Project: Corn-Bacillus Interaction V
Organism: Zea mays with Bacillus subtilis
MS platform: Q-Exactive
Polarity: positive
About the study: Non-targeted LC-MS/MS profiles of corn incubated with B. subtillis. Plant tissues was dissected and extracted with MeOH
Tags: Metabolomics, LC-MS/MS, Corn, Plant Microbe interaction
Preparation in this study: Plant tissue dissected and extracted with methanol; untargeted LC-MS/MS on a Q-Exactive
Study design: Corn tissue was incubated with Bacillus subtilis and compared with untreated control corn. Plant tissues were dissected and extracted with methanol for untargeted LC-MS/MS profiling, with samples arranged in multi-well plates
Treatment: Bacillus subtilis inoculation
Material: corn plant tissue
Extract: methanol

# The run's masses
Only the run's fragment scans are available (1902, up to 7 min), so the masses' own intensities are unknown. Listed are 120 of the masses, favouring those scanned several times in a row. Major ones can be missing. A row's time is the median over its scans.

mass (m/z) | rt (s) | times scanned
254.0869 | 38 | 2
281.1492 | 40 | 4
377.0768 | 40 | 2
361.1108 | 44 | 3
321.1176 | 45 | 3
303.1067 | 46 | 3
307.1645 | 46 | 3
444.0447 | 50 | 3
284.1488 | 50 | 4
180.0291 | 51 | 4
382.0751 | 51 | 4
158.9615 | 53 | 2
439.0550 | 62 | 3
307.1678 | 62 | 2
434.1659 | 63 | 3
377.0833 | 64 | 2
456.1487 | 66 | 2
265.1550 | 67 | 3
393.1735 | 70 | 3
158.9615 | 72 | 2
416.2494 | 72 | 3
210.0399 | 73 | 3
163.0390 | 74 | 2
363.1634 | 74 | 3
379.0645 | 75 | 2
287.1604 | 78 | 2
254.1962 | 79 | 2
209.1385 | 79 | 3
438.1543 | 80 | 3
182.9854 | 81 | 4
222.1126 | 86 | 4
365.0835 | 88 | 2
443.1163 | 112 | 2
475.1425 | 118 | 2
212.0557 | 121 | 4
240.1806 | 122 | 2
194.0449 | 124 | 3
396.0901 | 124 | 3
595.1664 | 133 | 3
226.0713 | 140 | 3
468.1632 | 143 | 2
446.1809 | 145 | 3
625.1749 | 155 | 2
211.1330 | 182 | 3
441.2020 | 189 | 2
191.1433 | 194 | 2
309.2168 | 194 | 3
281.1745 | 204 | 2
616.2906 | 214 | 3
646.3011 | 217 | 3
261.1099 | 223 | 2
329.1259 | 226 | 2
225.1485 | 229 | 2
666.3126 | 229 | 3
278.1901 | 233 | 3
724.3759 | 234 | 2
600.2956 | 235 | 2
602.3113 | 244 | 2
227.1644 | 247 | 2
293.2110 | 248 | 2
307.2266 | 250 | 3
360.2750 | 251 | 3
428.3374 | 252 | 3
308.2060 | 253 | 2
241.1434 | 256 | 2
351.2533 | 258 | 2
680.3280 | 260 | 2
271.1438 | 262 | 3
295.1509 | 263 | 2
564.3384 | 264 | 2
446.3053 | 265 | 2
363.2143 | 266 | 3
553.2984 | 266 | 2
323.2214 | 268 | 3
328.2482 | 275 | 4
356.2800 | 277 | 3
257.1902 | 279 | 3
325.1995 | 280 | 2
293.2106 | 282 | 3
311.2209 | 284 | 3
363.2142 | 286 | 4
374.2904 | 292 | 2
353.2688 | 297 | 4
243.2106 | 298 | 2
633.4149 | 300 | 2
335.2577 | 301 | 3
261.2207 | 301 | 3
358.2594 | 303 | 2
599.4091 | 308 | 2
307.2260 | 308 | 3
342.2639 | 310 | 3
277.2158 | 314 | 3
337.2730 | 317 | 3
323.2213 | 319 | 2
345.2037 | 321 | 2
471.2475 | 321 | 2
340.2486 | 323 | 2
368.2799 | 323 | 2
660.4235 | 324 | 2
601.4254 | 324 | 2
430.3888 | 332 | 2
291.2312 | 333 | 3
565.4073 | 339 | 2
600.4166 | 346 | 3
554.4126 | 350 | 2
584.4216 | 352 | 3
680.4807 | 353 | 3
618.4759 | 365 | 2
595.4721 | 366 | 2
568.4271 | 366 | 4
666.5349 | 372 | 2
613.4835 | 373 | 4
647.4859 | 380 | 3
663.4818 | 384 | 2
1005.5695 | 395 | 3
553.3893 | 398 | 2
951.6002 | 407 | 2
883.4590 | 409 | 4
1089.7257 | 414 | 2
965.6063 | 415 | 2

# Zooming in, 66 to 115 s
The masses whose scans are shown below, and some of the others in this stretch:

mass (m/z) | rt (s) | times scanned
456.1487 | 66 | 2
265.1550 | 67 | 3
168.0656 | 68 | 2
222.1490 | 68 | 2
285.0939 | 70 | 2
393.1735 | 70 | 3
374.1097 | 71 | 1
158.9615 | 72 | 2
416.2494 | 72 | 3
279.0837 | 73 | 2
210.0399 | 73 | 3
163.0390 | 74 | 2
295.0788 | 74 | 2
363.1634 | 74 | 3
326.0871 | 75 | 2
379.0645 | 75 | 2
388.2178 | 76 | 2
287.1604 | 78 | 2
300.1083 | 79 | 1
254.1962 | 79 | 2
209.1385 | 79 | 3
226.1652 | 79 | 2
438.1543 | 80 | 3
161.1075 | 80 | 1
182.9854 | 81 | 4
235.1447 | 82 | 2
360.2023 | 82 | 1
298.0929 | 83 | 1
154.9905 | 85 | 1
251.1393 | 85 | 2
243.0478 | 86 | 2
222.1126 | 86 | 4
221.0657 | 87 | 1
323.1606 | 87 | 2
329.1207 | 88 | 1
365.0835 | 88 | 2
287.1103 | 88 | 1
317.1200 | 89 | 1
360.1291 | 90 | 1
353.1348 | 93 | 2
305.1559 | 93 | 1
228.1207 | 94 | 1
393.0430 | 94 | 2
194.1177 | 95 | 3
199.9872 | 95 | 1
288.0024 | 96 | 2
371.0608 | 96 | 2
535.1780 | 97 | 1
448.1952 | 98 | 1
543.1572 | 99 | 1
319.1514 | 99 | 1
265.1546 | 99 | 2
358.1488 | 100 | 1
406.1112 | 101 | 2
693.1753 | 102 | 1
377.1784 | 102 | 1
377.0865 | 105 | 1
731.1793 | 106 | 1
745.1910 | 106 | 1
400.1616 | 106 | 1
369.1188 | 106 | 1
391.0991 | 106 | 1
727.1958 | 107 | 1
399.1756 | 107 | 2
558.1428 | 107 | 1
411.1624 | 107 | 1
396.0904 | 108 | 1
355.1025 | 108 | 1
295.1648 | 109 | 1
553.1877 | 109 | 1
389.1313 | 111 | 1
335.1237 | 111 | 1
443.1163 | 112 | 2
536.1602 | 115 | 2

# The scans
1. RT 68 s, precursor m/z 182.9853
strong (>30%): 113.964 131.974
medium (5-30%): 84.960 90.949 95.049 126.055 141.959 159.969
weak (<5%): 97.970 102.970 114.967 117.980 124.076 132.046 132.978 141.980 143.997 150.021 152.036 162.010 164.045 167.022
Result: Reads as inorganic or metal-containing ion.

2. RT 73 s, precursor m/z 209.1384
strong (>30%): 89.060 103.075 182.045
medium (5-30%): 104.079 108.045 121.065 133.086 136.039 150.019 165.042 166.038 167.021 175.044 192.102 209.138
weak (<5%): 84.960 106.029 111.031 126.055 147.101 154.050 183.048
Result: Likely formula C9H20O5 ([M+H]+, ion C9H21O5+). Class: Organooxygen compounds.
Fragment ions: 209.138: C9H21O5+ precursor | 147.101: C7H15O3+ | 121.065: C8H9O+ | 103.075: C5H11O2+ | 89.060: C4H9O2+
Structure candidates for C9H20O5 [M+H]+, most likely first: 0.52 COCCOCCOCCOCCO | 0.48 something else

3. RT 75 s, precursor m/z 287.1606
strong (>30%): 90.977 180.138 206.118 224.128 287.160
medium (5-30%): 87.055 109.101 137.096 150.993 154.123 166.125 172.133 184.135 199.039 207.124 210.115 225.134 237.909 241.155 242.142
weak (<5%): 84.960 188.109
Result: Likely formula C13H22N2O5 ([M+H]+, ion C13H23N2O5+). A better scan would help confirm this.
Fragment ions: 287.160: C13H23N2O5+ precursor | 241.155: C12H21N2O3+ | 224.128: C12H18NO3+ | 206.118: C12H16NO2+ | 180.138: C11H18NO+ | 172.133: C9H18NO2+ | 154.123: C9H16NO+ | 137.096: C9H13O+ | 109.101: C8H13+ | 87.055: C3H7N2O+

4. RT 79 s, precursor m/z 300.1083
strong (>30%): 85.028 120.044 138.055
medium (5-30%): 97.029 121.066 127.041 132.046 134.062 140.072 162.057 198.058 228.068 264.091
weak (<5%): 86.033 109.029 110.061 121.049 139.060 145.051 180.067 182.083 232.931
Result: Likely formula C13H17NO7 ([M+H]+, ion C13H18NO7+).
Fragment ions: 138.055: C7H8NO2+ | 127.041: C9H5N+• | 120.044: C7H6NO+ | 85.028: C4H5O2+
Structure candidates for C13H17NO7 [M+H]+, most likely first: 0.36 O=C(O)c1ccccc1NC1OC(CO)C(O)C(O)C1O | 0.05 anthraniloyl-O-glucose, Nc1ccccc1C(=O)OC1OC(CO)C(O)C(O)C1O | 0.59 something else

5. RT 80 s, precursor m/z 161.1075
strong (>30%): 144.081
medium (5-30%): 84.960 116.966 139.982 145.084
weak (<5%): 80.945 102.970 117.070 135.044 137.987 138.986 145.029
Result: Likely formula C10H12N2 ([M+H]+, ion C10H13N2+). Class: Indoles and derivatives.
Fragment ions: 144.081: C10H10N+
Structure candidates for C10H12N2 [M+H]+, most likely first: 0.38 Tryptamine, NCCc1c[nH]c2ccccc12 | 0.03 1-(1H-indol-3-yl)ethanamine, CC(N)c1c[nH]c2ccccc12 | 0.59 something else

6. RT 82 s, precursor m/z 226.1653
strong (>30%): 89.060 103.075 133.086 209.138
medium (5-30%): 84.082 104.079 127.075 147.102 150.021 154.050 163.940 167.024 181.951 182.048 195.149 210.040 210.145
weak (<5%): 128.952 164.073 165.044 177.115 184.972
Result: Elutes with scan 2, and together they fit one molecule, C9H20O5, as [M+H]+ there and [M+NH4]+ here. Tentatively COCCOCCOCCOCCO (C9H20O5, [M+NH4]+). Class: Organooxygen compounds.
Fragment ions: 209.138: C9H21O5+ | 147.102: C7H15O3+ | 127.075: C7H11O2+ | 103.075: C5H11O2+ | 89.060: C4H9O2+
Structure candidates for C9H20O5 [M+NH4]+, most likely first: 0.63 COCCOCCOCCOCCO | 0.37 something else

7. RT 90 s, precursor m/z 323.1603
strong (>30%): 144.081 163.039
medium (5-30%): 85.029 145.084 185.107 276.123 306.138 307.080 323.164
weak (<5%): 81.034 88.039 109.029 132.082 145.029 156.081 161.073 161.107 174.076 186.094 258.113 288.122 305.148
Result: Likely formula C16H22N2O5 ([M+H]+, ion C16H23N2O5+).
Fragment ions: 305.148: C16H21N2O4+ | 276.123: C15H18NO4+ | 185.107: C12H13N2+ | 163.039: C9H7O3+ | 145.029: C9H5O2+ | 144.081: C10H10N+ | 85.029: C4H5O2+
Structure candidates for C16H22N2O5 [M+H]+, most likely first: 0.09 OCC1OC(O)C(NCCc2c[nH]c3ccccc23)C(O)C1O (in silico) | 0.03 O=CC(NCCc1c[nH]c2ccccc12)C(O)C(O)C(O)CO (in silico) | 0.03 OCC1OC(NCCc2c[nH]c3ccccc23)C(O)C(O)C1O (in silico) | 0.85 something else

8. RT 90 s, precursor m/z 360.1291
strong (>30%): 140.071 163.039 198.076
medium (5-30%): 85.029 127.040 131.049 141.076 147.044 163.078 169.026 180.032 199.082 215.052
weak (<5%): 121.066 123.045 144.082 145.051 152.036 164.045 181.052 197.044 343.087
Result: Likely formula C15H21NO9 ([M+H]+, ion C15H22NO9+).
Fragment ions: 198.076: C9H12NO4+ | 163.039: C9H7O3+ | 147.044: C9H7O2+ | 140.071: C7H10NO2+ | 131.049: C9H7O+ | 85.029: C4H5O2+

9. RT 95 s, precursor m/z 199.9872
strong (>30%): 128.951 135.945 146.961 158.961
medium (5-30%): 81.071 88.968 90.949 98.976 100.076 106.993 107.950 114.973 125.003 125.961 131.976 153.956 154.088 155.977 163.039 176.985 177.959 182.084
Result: Reads as inorganic or metal-containing ion.

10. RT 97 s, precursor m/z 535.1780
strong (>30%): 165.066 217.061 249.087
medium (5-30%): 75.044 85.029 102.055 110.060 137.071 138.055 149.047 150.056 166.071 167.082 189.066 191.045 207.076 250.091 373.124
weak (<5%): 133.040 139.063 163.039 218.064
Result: Fragments with one fitting formula: 102.055 C4H8NO2+, 85.029 C4H5O2+, 75.044 C3H7O2+. No confident formula. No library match.

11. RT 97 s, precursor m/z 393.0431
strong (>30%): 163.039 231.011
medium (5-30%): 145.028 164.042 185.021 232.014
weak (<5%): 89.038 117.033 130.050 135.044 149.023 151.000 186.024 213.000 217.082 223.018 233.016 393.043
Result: Tentatively 2-O-Caffeoylhydroxycitric acid, O=C(O)CC(O)(C(=O)O)C(OC(=O)C=Cc1ccc(O)c(O)c1)C(=O)O (C15H14O11, [M+Na]+).
Fragment ions: 393.043: C15H14NaO11+ precursor | 231.011: C6H8NaO8+ | 185.021: C9H6NaO3+ | 163.039: C9H7O3+ | 145.028: C9H5O2+
Structure candidates for C15H14O11 [M+Na]+, most likely first: 0.59 2-O-Caffeoylhydroxycitric acid, O=C(O)CC(O)(C(=O)O)C(OC(=O)C=Cc1ccc(O)c(O)c1)C(=O)O | 0.41 something else

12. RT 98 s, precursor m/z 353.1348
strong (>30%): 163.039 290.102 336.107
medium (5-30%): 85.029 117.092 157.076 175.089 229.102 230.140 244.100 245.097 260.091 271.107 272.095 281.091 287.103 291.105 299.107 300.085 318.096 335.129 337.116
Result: Ion formula probably C16H21N2O7+. The call may need more than this one scan.
Fragment ions: 336.107: C16H18NO7+ | 318.096: C16H16NO6+ | 300.085: C16H14NO5+ | 290.102: C15H16NO5+ | 287.103: C15H15N2O4+ | 281.091: C16H13N2O3+ | 271.107: C15H15N2O3+ | 260.091: C14H14NO4+ | 163.039: C9H7O3+ | 157.076: C10H9N2+ | 85.029: C4H5O2+

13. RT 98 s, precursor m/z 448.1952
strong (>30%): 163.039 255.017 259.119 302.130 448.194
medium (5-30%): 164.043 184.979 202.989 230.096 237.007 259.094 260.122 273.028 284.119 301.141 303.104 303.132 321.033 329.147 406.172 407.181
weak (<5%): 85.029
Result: Ion formula probably C19H26N7O6+.
Fragment ions: 448.194: C19H26N7O6+ precursor | 406.172: C18H24N5O6+ | 329.147: C13H21N4O6+ | 303.104: C9H15N6O6+ | 273.028: C13H7NO6+• | 163.039: C9H7O3+ | 85.029: C4H5O2+

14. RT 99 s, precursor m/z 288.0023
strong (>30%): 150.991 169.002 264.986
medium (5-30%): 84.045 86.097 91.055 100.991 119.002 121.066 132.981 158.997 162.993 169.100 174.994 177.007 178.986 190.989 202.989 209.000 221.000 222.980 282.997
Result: Probably not a sample metabolite as such: calcium adduct ion, CaC9H9N2O5Na+.

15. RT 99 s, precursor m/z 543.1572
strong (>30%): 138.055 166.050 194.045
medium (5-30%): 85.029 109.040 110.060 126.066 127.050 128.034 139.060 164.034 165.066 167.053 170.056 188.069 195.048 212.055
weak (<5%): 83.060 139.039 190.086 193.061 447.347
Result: Fragments with one fitting formula: 128.034 C5H6NO3+, 109.040 C5H5N2O+, 85.029 C4H5O2+. No confident formula. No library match.

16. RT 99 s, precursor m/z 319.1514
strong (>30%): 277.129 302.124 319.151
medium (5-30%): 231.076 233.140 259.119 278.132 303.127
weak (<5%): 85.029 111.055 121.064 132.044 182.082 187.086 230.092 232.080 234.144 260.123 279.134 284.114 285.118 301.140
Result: Ion formula probably C14H19N6O3+.
Fragment ions: 319.151: C14H19N6O3+ precursor | 302.124: C14H16N5O3+ | 277.129: C13H17N4O3+ | 259.119: C13H15N4O2+ | 233.140: C12H17N4O+ | 231.076: C12H11N2O3+

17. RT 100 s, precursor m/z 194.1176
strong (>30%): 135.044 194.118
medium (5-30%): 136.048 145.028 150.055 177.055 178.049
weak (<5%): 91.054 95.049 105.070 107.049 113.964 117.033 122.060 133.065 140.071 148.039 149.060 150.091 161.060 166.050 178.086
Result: Ion formula probably C11H16NO2+.
Fragment ions: 194.118: C11H16NO2+ precursor | 178.086: C10H12NO2+ | 150.091: C9H12NO+ | 150.055: C8H8NO2+ | 140.071: C7H10NO2+ | 135.044: C8H7O2+ | 133.065: C9H9O+ | 107.049: C7H7O+ | 105.070: C8H9+

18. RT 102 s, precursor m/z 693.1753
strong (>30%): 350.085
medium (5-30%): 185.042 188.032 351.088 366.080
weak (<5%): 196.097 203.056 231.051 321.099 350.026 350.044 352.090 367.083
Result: No confident formula. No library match.

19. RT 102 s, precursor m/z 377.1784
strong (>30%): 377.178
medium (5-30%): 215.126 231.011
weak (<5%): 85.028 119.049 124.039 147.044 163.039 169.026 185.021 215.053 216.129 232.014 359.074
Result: Ion formula probably C15H30NaO9+.
Fragment ions: 377.178: C15H30NaO9+ precursor | 215.126: C9H20NaO4+ | 215.053: C7H12NaO6+ | 163.039: C9H7O3+ | 147.044: C9H7O2+ | 119.049: C8H7O+ | 85.028: C4H5O2+

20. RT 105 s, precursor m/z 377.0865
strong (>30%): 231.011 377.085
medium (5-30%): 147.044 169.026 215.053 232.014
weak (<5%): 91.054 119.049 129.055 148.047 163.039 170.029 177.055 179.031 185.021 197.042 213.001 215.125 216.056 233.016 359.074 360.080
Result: Tentatively Chlorogenic Acid, O=C(C=Cc1ccc(O)c(O)c1)OC1CC(O)(C(=O)O)CC(O)C1O (C16H18O9, [M+Na]+). Class: Organooxygen compounds.
Fragment ions: 377.085: C16H18NaO9+ precursor | 359.074: C16H16NaO8+ | 231.011: C6H8NaO8+ | 215.053: C7H12NaO6+ | 197.042: C7H10NaO5+ | 185.021: C9H6NaO3+ | 169.026: C9H6NaO2+ | 163.039: C9H7O3+ | 147.044: C9H7O2+
Structure candidates for C16H18O9 [M+Na]+, most likely first: 0.60 Chlorogenic Acid, O=C(C=Cc1ccc(O)c(O)c1)OC1CC(O)(C(=O)O)CC(O)C1O | 0.09 Cryptochlorogenic acid, O=C(C=Cc1ccc(O)c(O)c1)OC1C(O)CC(O)(C(=O)O)CC1O | 0.03 1-Caffeoylquinic acid, O=C(C=Cc1ccc(O)c(O)c1)OC1(C(=O)O)CC(O)C(O)C(O)C1 | 0.28 something else

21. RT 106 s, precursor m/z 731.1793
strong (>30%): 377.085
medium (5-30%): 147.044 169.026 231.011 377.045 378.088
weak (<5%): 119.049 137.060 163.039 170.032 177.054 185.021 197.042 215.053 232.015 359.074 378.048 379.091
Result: Comes out with scan 20, and the two masses fit one molecule, C16H18O9, as [M+Na]+ there and [2M+Na]+ here. The ion is then C32H36NaO18+.
Fragment ions: 231.011: C6H8NaO8+ | 215.053: C7H12NaO6+ | 169.026: C9H6NaO2+ | 147.044: C9H7O2+

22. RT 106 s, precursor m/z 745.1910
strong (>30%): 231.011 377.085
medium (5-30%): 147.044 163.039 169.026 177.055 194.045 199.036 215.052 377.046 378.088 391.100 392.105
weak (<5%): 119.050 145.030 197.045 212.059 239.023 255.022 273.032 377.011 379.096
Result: Likely formula C33H38O18 ([M+Na]+, ion C33H38NaO18+). A better scan would help confirm this.
Fragment ions: 231.011: C6H8NaO8+ | 215.052: C7H12NaO6+ | 199.036: C10H8NaO3+ | 177.055: C10H9O3+ | 169.026: C9H6NaO2+ | 163.039: C9H7O3+ | 147.044: C9H7O2+

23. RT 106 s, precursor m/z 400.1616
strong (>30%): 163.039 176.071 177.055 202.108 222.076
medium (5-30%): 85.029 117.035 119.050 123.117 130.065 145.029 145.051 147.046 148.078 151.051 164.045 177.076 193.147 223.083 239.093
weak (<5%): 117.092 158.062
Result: Fragments with one fitting formula: 130.065 C9H8N+, 123.117 C9H15+. No confident formula. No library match.

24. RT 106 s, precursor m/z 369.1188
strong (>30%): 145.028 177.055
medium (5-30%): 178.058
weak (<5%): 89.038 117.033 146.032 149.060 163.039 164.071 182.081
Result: [M+H]+, C17H20O9, COc1cc(C=CC(=O)OC2C(O)CC(O)(C(=O)O)CC2O)ccc1O, 4-Feruloylquinic acid [level 2] Ambiguous: Methyl chlorogenate (COC(=O)C1(O)CC(O)C(O)C(OC(=O)C=Cc2ccc(O)c(O)c2)C1) fits too. (Organic oxygen compounds / Organooxygen compounds).
Fragment ions: 177.055: C10H9O3+ | 149.060: C9H9O2+ | 145.028: C9H5O2+ | 117.033: C8H5O+ | 89.038: C7H5+

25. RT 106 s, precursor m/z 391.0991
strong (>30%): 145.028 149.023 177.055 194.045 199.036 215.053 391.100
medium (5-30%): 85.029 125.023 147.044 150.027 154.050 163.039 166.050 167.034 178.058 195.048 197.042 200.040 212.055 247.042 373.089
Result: Comes out with scan 24, and together they fit one molecule, C17H20O9, as [M+H]+ there and [M+Na]+ here. So this ion is probably C17H20NaO9+.
Fragment ions: 391.100: C17H20NaO9+ precursor | 373.089: C17H18NaO8+ | 247.042: C7H12NaO8+ | 215.053: C7H12NaO6+ | 199.036: C10H8NaO3+ | 197.042: C7H10NaO5+ | 177.055: C10H9O3+ | 167.034: C8H7O4+ | 163.039: C9H7O3+ | 149.023: C8H5O3+ | 147.044: C9H7O2+ | 145.028: C9H5O2+ | 125.023: C6H5O3+ | 85.029: C4H5O2+

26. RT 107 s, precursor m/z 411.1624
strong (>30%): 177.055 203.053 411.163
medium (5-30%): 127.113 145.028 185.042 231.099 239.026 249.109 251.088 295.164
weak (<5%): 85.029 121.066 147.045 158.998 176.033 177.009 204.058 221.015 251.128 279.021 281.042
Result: Likely formula C18H28O9 ([M+Na]+, ion C18H28NaO9+). A better scan would help confirm this.
Fragment ions: 411.163: C18H28NaO9+ precursor | 251.128: C14H19O4+ | 251.088: C11H16NaO5+ | 249.109: C12H18NaO4+ | 231.099: C12H16NaO3+ | 203.053: C6H12NaO6+ | 185.042: C6H10NaO5+ | 177.055: C10H9O3+ | 145.028: C9H5O2+ | 85.029: C4H5O2+
Structure candidates for C18H28O9 [M+Na]+, most likely first: 0.08 CC=CC(CC1C(=O)CCC1CC(=O)O)OC1OC(CO)C(O)C(O)C1O | 0.04 beta-Glucopyranosyl-11-hydroxyjasmonic acid, CC(C=CCC1C(=O)CCC1CC(=O)O)OC1OC(CO)C(O)C(O)C1O | 0.88 something else

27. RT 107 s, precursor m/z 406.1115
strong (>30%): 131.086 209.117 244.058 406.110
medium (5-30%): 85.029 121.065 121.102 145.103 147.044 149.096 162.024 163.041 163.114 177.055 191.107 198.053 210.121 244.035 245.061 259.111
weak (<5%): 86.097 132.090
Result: Losses from the precursor: C6H10O5 to 244.058. Fragments with one fitting formula: 131.086 C10H11+, 85.029 C4H5O2+. No confident formula. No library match.

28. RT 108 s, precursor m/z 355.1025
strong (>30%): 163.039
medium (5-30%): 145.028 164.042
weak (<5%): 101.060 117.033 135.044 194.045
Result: Appears at about the same time as scan 20, and together they fit one molecule, C16H18O9, as [M+Na]+ there and [M+H]+ here. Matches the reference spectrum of Chlorogenic Acid. Formula C16H18O9, ion [M+H]+, structure O=C(C=Cc1ccc(O)c(O)c1)OC1CC(O)(C(=O)O)CC(O)C1O. Could also be Cryptochlorogenic acid (O=C(C=Cc1ccc(O)c(O)c1)OC1C(O)CC(O)(C(=O)O)CC1O). (Organooxygen compounds).
Fragment ions: 163.039: C9H7O3+ | 145.028: C9H5O2+ | 135.044: C8H7O2+ | 117.033: C8H5O+

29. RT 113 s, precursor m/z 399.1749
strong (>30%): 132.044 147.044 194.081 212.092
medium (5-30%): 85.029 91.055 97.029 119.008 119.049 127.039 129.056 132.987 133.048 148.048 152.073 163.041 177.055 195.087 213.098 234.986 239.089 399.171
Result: Ion formula probably C18H27N2O8+. A better scan would help confirm this.
Fragment ions: 399.171: C18H27N2O8+ precursor | 239.089: C7H15N2O7+ | 212.092: C10H14NO4+ | 194.081: C10H12NO3+ | 177.055: C10H9O3+ | 147.044: C9H7O2+ | 132.987: C2HN2O5+ | 132.044: C8H6NO+ | 127.039: C6H7O3+ | 119.049: C8H7O+ | 119.008: C2H3N2O4+ | 97.029: C5H5O2+ | 91.055: C7H7+ | 85.029: C4H5O2+

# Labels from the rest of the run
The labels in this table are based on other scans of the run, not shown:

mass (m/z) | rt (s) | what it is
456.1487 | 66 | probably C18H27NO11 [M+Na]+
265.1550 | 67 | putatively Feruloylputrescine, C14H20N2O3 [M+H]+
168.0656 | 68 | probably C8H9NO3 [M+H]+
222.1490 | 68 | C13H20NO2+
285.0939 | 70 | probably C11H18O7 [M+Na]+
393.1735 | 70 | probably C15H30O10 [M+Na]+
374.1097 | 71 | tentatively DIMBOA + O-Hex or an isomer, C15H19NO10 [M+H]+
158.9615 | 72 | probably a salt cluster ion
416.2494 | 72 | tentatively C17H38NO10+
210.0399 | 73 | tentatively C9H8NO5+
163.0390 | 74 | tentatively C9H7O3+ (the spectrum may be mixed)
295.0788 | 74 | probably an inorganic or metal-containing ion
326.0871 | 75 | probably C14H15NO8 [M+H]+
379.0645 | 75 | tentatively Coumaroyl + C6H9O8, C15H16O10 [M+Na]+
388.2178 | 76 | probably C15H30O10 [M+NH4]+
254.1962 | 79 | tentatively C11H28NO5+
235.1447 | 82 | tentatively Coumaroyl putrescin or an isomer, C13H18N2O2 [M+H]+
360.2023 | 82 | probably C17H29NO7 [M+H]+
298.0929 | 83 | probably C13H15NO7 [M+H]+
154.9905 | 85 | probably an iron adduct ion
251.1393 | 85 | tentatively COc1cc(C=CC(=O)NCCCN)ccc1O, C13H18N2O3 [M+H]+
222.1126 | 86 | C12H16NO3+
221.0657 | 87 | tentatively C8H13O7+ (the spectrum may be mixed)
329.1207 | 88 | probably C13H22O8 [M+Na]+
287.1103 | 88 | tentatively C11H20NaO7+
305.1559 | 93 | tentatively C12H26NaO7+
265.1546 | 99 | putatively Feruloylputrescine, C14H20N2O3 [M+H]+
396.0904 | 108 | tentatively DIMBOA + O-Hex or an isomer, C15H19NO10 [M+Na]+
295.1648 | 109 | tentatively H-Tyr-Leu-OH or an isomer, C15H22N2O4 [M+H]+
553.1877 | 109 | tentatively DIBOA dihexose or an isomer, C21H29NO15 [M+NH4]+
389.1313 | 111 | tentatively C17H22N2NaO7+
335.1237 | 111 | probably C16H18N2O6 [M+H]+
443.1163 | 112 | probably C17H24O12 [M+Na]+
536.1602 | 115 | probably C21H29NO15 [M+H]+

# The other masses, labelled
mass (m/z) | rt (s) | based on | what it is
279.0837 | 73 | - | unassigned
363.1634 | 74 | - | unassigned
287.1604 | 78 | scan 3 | probably C13H22N2O5 [M+H]+
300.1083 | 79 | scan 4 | probably C13H17NO7 [M+H]+
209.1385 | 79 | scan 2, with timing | probably [M+H]+ of the molecule that gives 226.1652 (tentatively COCCOCCOCCOCCO), usually a lab contaminant
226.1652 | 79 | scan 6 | tentatively COCCOCCOCCOCCO, C9H20O5 [M+NH4]+, usually a lab contaminant
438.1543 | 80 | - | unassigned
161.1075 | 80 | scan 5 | probably C10H12N2 [M+H]+
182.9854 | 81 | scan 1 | probably an inorganic or metal-containing ion
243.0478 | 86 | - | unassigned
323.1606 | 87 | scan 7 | probably C16H22N2O5 [M+H]+
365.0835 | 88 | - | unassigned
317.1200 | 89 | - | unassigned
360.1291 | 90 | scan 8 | probably C15H21NO9 [M+H]+
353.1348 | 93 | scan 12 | tentatively C16H21N2O7+
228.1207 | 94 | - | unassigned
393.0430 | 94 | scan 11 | tentatively 2-O-Caffeoylhydroxycitric acid, C15H14O11 [M+Na]+
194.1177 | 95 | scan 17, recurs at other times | tentatively C11H16NO2+ (perhaps background, or a peak's tail)
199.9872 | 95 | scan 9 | probably an inorganic or metal-containing ion
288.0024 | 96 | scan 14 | probably a calcium adduct ion
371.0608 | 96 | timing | probably [M+H]+ of the molecule that gives 393.0430 (tentatively 2-O-Caffeoylhydroxycitric acid)
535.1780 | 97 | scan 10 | unassigned
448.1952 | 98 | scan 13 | tentatively C19H26N7O6+
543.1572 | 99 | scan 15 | unassigned
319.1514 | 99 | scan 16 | tentatively C14H19N6O3+
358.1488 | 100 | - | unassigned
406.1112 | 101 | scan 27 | unassigned
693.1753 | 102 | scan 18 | unassigned
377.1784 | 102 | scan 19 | tentatively C15H30NaO9+
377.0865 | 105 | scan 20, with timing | probably [M+Na]+ of the molecule that gives 355.1025 (putatively Chlorogenic Acid or an isomer)
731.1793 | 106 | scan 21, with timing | probably [2M+Na]+ of the molecule that gives 355.1025 (putatively Chlorogenic Acid or an isomer)
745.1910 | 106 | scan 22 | probably C33H38O18 [M+Na]+
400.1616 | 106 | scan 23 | unassigned
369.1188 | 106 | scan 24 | putatively 4-Feruloylquinic acid or an isomer, C17H20O9 [M+H]+
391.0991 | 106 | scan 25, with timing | probably [M+Na]+ of the molecule that gives 369.1188 (putatively 4-Feruloylquinic acid or an isomer)
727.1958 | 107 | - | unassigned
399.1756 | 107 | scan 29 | tentatively C18H27N2O8+
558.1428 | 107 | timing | probably [M+Na]+ of the molecule that gives 553.1877 (tentatively DIBOA dihexose or an isomer)
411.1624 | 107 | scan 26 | probably C18H28O9 [M+Na]+
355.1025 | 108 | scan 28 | putatively Chlorogenic Acid or an isomer, C16H18O9 [M+H]+

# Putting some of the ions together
- At 79 s, 2 masses probably come from one molecule, tentatively COCCOCCOCCOCCO (C9H20O5), usually a lab contaminant: 226.1652 [M+NH4]+ and 209.1385 [M+H]+.
- At 94 s, 2 masses probably come from one molecule, tentatively 2-O-Caffeoylhydroxycitric acid (C15H14O11): 393.0430 [M+Na]+ and 371.0608 [M+H]+.
- At 106 s, 2 masses probably come from one molecule, putatively 4-Feruloylquinic acid or an isomer (C17H20O9): 369.1188 [M+H]+ and 391.0991 [M+Na]+.
- At 108 s, 3 masses probably come from one molecule, putatively Chlorogenic Acid or an isomer (C16H18O9): 355.1025 [M+H]+, 377.0865 [M+Na]+ and 731.1793 [2M+Na]+.
- At 109 s, 2 masses probably come from one molecule, tentatively DIBOA dihexose or an isomer (C21H29NO15): 553.1877 [M+NH4]+ and 558.1428 [M+Na]+.